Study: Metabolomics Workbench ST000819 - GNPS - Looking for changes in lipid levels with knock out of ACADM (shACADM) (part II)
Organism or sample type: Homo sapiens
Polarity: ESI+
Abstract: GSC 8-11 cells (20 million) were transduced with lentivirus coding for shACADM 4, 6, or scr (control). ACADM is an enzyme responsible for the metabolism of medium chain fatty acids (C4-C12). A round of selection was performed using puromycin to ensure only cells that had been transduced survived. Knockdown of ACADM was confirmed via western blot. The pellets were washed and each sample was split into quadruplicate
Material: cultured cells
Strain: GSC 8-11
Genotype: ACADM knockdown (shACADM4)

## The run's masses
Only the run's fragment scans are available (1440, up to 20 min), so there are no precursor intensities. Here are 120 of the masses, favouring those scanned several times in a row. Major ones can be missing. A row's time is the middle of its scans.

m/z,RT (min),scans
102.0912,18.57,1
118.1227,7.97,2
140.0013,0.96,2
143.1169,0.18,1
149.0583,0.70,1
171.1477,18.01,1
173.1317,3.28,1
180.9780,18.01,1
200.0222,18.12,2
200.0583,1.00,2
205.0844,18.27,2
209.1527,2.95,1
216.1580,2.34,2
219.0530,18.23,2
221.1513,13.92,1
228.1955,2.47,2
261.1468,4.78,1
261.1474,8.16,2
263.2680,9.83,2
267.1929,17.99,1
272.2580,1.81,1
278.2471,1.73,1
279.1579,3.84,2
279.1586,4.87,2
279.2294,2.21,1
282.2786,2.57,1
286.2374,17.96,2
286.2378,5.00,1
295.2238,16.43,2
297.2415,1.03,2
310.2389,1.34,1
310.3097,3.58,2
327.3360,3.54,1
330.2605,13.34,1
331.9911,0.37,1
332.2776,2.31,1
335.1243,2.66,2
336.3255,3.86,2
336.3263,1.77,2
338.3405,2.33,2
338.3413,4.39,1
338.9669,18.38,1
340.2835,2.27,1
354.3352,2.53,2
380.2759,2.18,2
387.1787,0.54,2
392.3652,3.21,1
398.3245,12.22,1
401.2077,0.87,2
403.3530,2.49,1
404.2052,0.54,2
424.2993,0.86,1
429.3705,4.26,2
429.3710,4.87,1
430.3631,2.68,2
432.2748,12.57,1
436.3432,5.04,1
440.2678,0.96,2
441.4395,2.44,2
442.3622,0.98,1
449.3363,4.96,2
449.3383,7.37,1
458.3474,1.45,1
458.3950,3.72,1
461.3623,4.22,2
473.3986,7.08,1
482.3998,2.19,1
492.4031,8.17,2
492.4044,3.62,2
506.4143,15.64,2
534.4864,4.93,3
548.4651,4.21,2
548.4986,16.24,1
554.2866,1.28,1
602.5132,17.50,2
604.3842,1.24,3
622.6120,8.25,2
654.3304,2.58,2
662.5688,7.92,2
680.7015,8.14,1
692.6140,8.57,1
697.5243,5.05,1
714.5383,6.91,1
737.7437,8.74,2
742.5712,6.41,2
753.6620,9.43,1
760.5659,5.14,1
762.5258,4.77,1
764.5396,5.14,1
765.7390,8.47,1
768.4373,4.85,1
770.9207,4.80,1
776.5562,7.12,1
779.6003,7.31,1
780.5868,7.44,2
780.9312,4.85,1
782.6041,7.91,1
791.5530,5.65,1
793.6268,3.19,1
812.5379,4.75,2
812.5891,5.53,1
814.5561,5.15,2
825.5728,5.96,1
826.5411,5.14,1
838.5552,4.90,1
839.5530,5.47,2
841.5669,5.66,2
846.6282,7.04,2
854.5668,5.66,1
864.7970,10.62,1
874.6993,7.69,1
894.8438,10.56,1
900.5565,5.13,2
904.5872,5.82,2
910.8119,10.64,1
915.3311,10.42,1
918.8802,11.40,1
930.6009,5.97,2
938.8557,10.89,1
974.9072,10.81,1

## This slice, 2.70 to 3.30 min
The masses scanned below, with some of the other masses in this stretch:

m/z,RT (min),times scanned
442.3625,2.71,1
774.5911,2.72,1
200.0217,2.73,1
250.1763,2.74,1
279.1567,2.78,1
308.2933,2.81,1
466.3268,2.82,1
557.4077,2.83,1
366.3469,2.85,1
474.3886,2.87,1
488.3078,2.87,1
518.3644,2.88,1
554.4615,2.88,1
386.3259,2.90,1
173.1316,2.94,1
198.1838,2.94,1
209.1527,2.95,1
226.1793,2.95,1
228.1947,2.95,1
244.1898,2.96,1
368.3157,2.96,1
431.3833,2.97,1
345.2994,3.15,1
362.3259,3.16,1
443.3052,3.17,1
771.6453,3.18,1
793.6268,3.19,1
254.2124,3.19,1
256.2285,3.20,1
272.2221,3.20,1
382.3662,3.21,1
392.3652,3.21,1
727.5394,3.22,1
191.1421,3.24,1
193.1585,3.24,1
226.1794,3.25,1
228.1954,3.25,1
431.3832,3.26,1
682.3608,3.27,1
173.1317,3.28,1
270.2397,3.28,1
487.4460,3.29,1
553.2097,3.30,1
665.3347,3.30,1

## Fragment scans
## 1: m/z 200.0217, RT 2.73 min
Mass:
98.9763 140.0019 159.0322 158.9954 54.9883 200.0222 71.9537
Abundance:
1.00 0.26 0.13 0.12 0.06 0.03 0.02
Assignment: Probably not a sample metabolite as such: calcium adduct ion, CaC6H10NO4+. Estimated probability 0.80.

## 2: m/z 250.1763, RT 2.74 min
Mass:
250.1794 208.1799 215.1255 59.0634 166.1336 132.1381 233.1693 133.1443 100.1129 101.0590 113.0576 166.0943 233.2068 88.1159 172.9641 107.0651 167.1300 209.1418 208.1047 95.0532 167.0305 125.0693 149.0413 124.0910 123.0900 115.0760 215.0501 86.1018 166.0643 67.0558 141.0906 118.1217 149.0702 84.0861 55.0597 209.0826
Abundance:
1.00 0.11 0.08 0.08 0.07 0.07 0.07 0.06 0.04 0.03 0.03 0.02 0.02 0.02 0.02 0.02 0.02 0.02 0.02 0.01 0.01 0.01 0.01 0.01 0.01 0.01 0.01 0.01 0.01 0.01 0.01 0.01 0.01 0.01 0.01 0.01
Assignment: Small ions: 133.1443 C5H17N4+, 132.1381 C7H18NO+, 118.1217 C6H16NO+, 115.0760 C6H11O2+, 100.1129 C6H14N+. Formula: undetermined. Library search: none.

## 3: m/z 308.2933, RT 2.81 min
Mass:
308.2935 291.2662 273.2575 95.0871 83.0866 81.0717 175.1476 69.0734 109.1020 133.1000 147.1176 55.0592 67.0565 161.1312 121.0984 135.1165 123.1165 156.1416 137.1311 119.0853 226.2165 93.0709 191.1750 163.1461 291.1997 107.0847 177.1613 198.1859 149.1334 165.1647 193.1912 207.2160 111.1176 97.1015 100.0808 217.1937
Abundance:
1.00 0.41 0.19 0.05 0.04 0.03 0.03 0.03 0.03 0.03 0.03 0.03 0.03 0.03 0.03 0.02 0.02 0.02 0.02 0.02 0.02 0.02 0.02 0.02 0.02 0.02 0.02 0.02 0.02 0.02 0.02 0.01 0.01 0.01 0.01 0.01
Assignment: Ion formula C20H38NO+; adduct and structure open. Estimated probability 0.99.
Peak assignments: m/z 107.0847 C8H11+; m/z 109.1020 C8H13+; m/z 119.0853 C9H11+; m/z 123.1165 C9H15+; m/z 133.1000 C10H13+; m/z 135.1165 C10H15+; m/z 147.1176 C11H15+; m/z 161.1312 C12H17+; m/z 198.1859 C12H24NO+; m/z 226.2165 C14H28NO+; m/z 273.2575 C20H33+; m/z 291.2662 C20H35O+; m/z 308.2935 C20H38NO+ (precursor)

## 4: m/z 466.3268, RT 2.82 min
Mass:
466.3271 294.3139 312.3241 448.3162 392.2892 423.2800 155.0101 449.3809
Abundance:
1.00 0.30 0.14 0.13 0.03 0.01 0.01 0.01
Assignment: C23H49NO6P+; most likely C23H48NO6P as [M+H]+. No structure assigned. Estimated probability 0.98. Class: Glycerophospholipids.
Peak assignments: m/z 294.3139 C20H40N+; m/z 312.3241 C20H42NO+; m/z 448.3162 C23H47NO5P+; m/z 466.3271 C23H49NO6P+ (precursor)

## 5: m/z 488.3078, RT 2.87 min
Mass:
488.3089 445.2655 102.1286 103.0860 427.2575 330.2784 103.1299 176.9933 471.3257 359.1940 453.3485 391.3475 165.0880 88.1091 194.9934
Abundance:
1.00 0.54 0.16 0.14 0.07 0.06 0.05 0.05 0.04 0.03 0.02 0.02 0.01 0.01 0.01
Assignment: Elutes with scan 4, and together they fit one molecule, C23H48NO6P, as [M+H]+ there and [M+Na]+ here. A weak lead: LPE O-18:1, C23H48NO6P, [M+Na]+. A better scan would help confirm this. Estimated probability 0.63.
Peak assignments: m/z 359.1940 C16H33NaO5P+; m/z 427.2575 C21H41NaO5P+; m/z 445.2655 C21H43NaO6P+; m/z 488.3089 C23H48NNaO6P+ (precursor)

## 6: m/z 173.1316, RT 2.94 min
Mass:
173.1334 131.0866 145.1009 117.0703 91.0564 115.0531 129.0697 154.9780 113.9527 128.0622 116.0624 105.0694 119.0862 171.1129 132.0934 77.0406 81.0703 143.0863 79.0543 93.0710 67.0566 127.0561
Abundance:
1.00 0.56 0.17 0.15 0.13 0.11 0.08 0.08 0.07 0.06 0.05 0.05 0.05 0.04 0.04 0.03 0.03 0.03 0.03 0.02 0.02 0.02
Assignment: Ion formula C13H17+; adduct and structure open.

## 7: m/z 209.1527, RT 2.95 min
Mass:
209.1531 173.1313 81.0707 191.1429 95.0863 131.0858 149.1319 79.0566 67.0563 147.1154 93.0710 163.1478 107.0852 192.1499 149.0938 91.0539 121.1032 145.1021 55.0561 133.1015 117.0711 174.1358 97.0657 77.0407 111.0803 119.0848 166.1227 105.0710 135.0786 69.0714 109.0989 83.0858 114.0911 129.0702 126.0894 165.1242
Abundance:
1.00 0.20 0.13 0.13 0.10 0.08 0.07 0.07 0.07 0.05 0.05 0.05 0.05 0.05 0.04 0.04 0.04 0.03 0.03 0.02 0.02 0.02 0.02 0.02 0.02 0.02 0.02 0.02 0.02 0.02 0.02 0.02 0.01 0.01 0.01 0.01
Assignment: Ion formula C13H21O2+; adduct and structure open. Estimated probability 1.00.
Peak assignments: m/z 81.0707 C6H9+; m/z 83.0858 C6H11+; m/z 91.0539 C7H7+; m/z 95.0863 C7H11+; m/z 107.0852 C8H11+; m/z 111.0803 C7H11O+; m/z 119.0848 C9H11+; m/z 129.0702 C10H9+; m/z 131.0858 C10H11+; m/z 133.1015 C10H13+; m/z 149.1319 C11H17+; m/z 163.1478 C12H19+; m/z 173.1313 C13H17+; m/z 191.1429 C13H19O+; m/z 192.1499 C13H20O+•; m/z 209.1531 C13H21O2+ (precursor)

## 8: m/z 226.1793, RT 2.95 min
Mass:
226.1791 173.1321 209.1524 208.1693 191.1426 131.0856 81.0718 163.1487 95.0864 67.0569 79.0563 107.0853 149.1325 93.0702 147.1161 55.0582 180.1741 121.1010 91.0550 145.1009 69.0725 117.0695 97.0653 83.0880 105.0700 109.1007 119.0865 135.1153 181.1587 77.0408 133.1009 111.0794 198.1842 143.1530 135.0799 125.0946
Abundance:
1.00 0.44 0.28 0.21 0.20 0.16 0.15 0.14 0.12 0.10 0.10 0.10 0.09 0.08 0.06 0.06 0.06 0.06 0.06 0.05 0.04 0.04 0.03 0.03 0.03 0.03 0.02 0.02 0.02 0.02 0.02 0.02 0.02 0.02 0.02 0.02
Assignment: Ion formula C13H24NO2+; adduct and structure open. Estimated probability 1.00.
Peak assignments: m/z 91.0550 C7H7+; m/z 93.0702 C7H9+; m/z 95.0864 C7H11+; m/z 97.0653 C6H9O+; m/z 105.0700 C8H9+; m/z 107.0853 C8H11+; m/z 109.1007 C8H13+; m/z 111.0794 C7H11O+; m/z 117.0695 C9H9+; m/z 121.1010 C9H13+; m/z 131.0856 C10H11+; m/z 133.1009 C10H13+; m/z 145.1009 C11H13+; m/z 147.1161 C11H15+; m/z 149.1325 C11H17+; m/z 163.1487 C12H19+; m/z 173.1321 C13H17+; m/z 180.1741 C12H22N+; m/z 181.1587 C12H21O+; m/z 191.1426 C13H19O+; m/z 208.1693 C13H22NO+; m/z 209.1524 C13H21O2+; m/z 226.1791 C13H24NO2+ (precursor)

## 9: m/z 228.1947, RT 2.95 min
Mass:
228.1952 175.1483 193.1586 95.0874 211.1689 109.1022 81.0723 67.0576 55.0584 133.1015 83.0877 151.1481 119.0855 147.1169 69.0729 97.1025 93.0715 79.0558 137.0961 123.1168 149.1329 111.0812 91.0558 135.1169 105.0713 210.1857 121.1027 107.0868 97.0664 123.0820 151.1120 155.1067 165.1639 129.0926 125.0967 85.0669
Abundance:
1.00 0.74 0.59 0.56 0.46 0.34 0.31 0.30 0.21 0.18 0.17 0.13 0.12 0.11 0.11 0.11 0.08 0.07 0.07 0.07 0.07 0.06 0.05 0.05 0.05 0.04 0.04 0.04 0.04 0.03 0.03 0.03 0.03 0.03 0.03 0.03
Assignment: Ion formula C13H26NO2+; adduct and structure open. Estimated probability 1.00.
Peak assignments: m/z 111.0812 C7H11O+; m/z 119.0855 C9H11+; m/z 123.1168 C9H15+; m/z 133.1015 C10H13+; m/z 135.1169 C10H15+; m/z 147.1169 C11H15+; m/z 149.1329 C11H17+; m/z 151.1120 C10H15O+; m/z 151.1481 C11H19+; m/z 155.1067 C9H15O2+; m/z 175.1483 C13H19+; m/z 193.1586 C13H21O+; m/z 210.1857 C13H24NO+; m/z 211.1689 C13H23O2+; m/z 228.1952 C13H26NO2+ (precursor)

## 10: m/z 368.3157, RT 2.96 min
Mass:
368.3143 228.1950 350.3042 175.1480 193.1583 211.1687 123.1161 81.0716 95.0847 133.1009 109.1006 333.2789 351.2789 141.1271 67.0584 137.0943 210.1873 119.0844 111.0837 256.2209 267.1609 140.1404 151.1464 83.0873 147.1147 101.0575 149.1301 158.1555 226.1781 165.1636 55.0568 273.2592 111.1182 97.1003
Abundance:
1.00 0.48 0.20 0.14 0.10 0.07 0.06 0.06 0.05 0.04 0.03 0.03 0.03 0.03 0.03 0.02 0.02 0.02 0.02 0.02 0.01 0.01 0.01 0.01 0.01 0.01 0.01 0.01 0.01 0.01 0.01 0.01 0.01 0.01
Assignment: Ion formula C22H42NO3+; adduct and structure open. Estimated probability 0.98.
Peak assignments: m/z 95.0847 C7H11+; m/z 109.1006 C8H13+; m/z 123.1161 C9H15+; m/z 133.1009 C10H13+; m/z 141.1271 C9H17O+; m/z 175.1480 C13H19+; m/z 193.1583 C13H21O+; m/z 211.1687 C13H23O2+; m/z 228.1950 C13H26NO2+; m/z 333.2789 C22H37O2+; m/z 350.3042 C22H40NO2+; m/z 368.3143 C22H42NO3+ (precursor)

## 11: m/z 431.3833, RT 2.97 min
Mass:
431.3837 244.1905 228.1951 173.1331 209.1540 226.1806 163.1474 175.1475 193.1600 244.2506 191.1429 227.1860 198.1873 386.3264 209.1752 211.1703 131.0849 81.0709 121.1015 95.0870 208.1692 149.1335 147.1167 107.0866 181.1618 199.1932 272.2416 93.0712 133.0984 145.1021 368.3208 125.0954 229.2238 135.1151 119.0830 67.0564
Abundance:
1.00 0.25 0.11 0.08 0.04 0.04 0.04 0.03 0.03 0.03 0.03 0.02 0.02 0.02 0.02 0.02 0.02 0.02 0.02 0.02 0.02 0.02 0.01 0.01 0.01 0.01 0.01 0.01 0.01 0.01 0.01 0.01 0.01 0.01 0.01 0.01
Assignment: Small ions: 173.1331 C13H17+, 163.1474 C12H19+, 147.1167 C11H15+, 131.0849 C10H11+, 121.1015 C9H13+. Formula candidates: C24H51N2O4+ 0.36. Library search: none.

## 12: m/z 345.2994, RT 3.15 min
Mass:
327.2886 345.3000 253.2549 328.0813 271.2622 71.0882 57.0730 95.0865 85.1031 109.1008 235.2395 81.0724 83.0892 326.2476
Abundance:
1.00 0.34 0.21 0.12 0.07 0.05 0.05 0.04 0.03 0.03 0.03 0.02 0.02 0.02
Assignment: Ion formula C20H41O4+; adduct and structure open. This ion alone may not settle the call. Estimated probability 0.93.
Peak assignments: m/z 271.2622 C17H35O2+; m/z 327.2886 C20H39O3+; m/z 345.3000 C20H41O4+ (precursor)

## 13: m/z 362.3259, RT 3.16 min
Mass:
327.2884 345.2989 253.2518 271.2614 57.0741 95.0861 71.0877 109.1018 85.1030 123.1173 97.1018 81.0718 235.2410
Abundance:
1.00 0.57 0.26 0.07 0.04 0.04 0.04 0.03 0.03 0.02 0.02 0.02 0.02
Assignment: Likely the lipid MG 17:0 (C20H40O4, [M+NH4]+). Estimated probability 0.83.
Peak assignments: m/z 95.0861 C7H11+; m/z 253.2518 C17H33O+; m/z 271.2614 C17H35O2+; m/z 327.2884 C20H39O3+; m/z 345.2989 C20H41O4+

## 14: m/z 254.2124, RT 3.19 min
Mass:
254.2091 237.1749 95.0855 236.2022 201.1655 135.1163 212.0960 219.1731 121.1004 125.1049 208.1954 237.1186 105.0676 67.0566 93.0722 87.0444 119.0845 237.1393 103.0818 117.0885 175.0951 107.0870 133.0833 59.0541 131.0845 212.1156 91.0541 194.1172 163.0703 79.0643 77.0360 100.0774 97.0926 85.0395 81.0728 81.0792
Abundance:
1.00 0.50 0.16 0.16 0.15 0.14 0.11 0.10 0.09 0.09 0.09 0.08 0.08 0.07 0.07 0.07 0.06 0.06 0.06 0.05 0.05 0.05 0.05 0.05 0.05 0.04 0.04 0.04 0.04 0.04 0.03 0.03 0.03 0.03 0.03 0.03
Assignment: Mass differences fit H2O to 236.2022. Small ions: 135.1163 C10H15+, 121.1004 C9H13+, 95.0855 C7H11+, 87.0444 C4H7O2+. Formula: undetermined. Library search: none.

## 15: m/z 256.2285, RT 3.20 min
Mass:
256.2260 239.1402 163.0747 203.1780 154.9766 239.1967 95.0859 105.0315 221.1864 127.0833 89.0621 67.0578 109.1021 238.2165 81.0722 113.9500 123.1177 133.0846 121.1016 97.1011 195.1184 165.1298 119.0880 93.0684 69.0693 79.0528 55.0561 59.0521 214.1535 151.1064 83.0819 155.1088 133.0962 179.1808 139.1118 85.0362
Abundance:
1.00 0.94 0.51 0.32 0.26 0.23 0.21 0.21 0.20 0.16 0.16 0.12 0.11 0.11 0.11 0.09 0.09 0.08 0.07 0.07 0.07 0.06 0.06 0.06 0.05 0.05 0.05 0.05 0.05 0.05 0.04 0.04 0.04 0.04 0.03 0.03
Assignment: Small ions: 97.1011 C7H13+, 95.0859 C7H11+, 69.0693 C5H9+. Formula: undetermined. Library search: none.

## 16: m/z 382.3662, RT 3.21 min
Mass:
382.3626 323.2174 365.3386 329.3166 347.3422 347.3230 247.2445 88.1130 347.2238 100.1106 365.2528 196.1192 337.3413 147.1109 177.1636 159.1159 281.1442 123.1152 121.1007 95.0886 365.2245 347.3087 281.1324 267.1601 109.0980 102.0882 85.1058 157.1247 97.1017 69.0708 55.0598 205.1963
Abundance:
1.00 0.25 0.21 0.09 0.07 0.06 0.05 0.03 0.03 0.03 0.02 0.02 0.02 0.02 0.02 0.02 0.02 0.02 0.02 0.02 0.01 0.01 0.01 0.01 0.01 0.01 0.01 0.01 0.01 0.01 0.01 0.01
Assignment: Small ions: 159.1159 C12H15+, 121.1007 C9H13+, 88.1130 C5H14N+. Formula: undetermined. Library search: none.

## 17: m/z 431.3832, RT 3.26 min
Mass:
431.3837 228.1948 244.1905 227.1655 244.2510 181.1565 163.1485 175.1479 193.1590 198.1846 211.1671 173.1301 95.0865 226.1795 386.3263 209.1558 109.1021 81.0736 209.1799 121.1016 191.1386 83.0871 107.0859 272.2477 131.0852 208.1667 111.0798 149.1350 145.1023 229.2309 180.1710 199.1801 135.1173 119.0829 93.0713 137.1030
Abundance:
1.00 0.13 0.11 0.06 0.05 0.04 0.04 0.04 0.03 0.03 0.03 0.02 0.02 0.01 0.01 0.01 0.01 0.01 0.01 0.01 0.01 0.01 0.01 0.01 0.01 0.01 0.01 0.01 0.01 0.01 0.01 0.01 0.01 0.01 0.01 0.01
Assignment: Mass differences fit C2H7N to 386.3263. Small ions: 163.1485 C12H19+, 131.0852 C10H11+, 121.1016 C9H13+, 107.0859 C8H11+. Formula candidates: C24H51N2O4+ 0.37. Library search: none.

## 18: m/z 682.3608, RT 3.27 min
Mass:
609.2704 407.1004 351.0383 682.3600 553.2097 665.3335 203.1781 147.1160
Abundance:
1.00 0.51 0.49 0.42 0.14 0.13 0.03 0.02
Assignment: Mass differences fit NH3 to 665.3335. Formula candidates: C44H48N3O4+ 0.15. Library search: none.

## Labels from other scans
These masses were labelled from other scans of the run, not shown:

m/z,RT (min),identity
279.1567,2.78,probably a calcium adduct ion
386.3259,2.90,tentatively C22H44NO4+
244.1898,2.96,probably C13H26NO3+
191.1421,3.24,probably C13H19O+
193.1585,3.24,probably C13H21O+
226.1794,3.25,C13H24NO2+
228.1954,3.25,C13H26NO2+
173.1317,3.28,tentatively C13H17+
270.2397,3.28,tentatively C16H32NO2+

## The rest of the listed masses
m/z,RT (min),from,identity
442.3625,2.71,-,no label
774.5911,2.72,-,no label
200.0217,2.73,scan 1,probably a calcium adduct ion
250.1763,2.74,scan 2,no label
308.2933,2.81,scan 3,C20H38NO+
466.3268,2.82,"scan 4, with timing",probably [M+H]+ of the molecule that gives 488.3078 (tentatively LPE O-18:1)
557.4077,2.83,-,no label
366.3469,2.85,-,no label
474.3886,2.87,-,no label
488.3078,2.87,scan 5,"tentatively LPE O-18:1, C23H48NO6P [M+Na]+"
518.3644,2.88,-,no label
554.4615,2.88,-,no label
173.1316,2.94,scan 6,probably C13H17+
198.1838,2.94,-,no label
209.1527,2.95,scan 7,C13H21O2+
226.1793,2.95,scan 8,C13H24NO2+
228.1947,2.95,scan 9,C13H26NO2+
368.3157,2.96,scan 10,C22H42NO3+
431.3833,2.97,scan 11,no label
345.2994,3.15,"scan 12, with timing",probably [M+H]+ of the molecule that gives 362.3259 (likely MG 17:0)
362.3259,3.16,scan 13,"likely MG 17:0, C20H40O4 [M+NH4]+"
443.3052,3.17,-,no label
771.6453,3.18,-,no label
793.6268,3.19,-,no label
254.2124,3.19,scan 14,no label
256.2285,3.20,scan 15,no label
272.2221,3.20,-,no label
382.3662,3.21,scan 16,no label
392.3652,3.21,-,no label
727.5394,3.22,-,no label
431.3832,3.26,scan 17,no label
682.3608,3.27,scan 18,no label
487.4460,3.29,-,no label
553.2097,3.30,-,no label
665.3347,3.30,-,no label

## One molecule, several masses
- At 2.87 min, 2 masses probably come from one molecule, tentatively LPE O-18:1 (C23H48NO6P): 488.3078 [M+Na]+ and 466.3268 [M+H]+.
- At 3.16 min, 2 masses probably come from one molecule, likely MG 17:0 (C20H40O4): 362.3259 [M+NH4]+ and 345.2994 [M+H]+.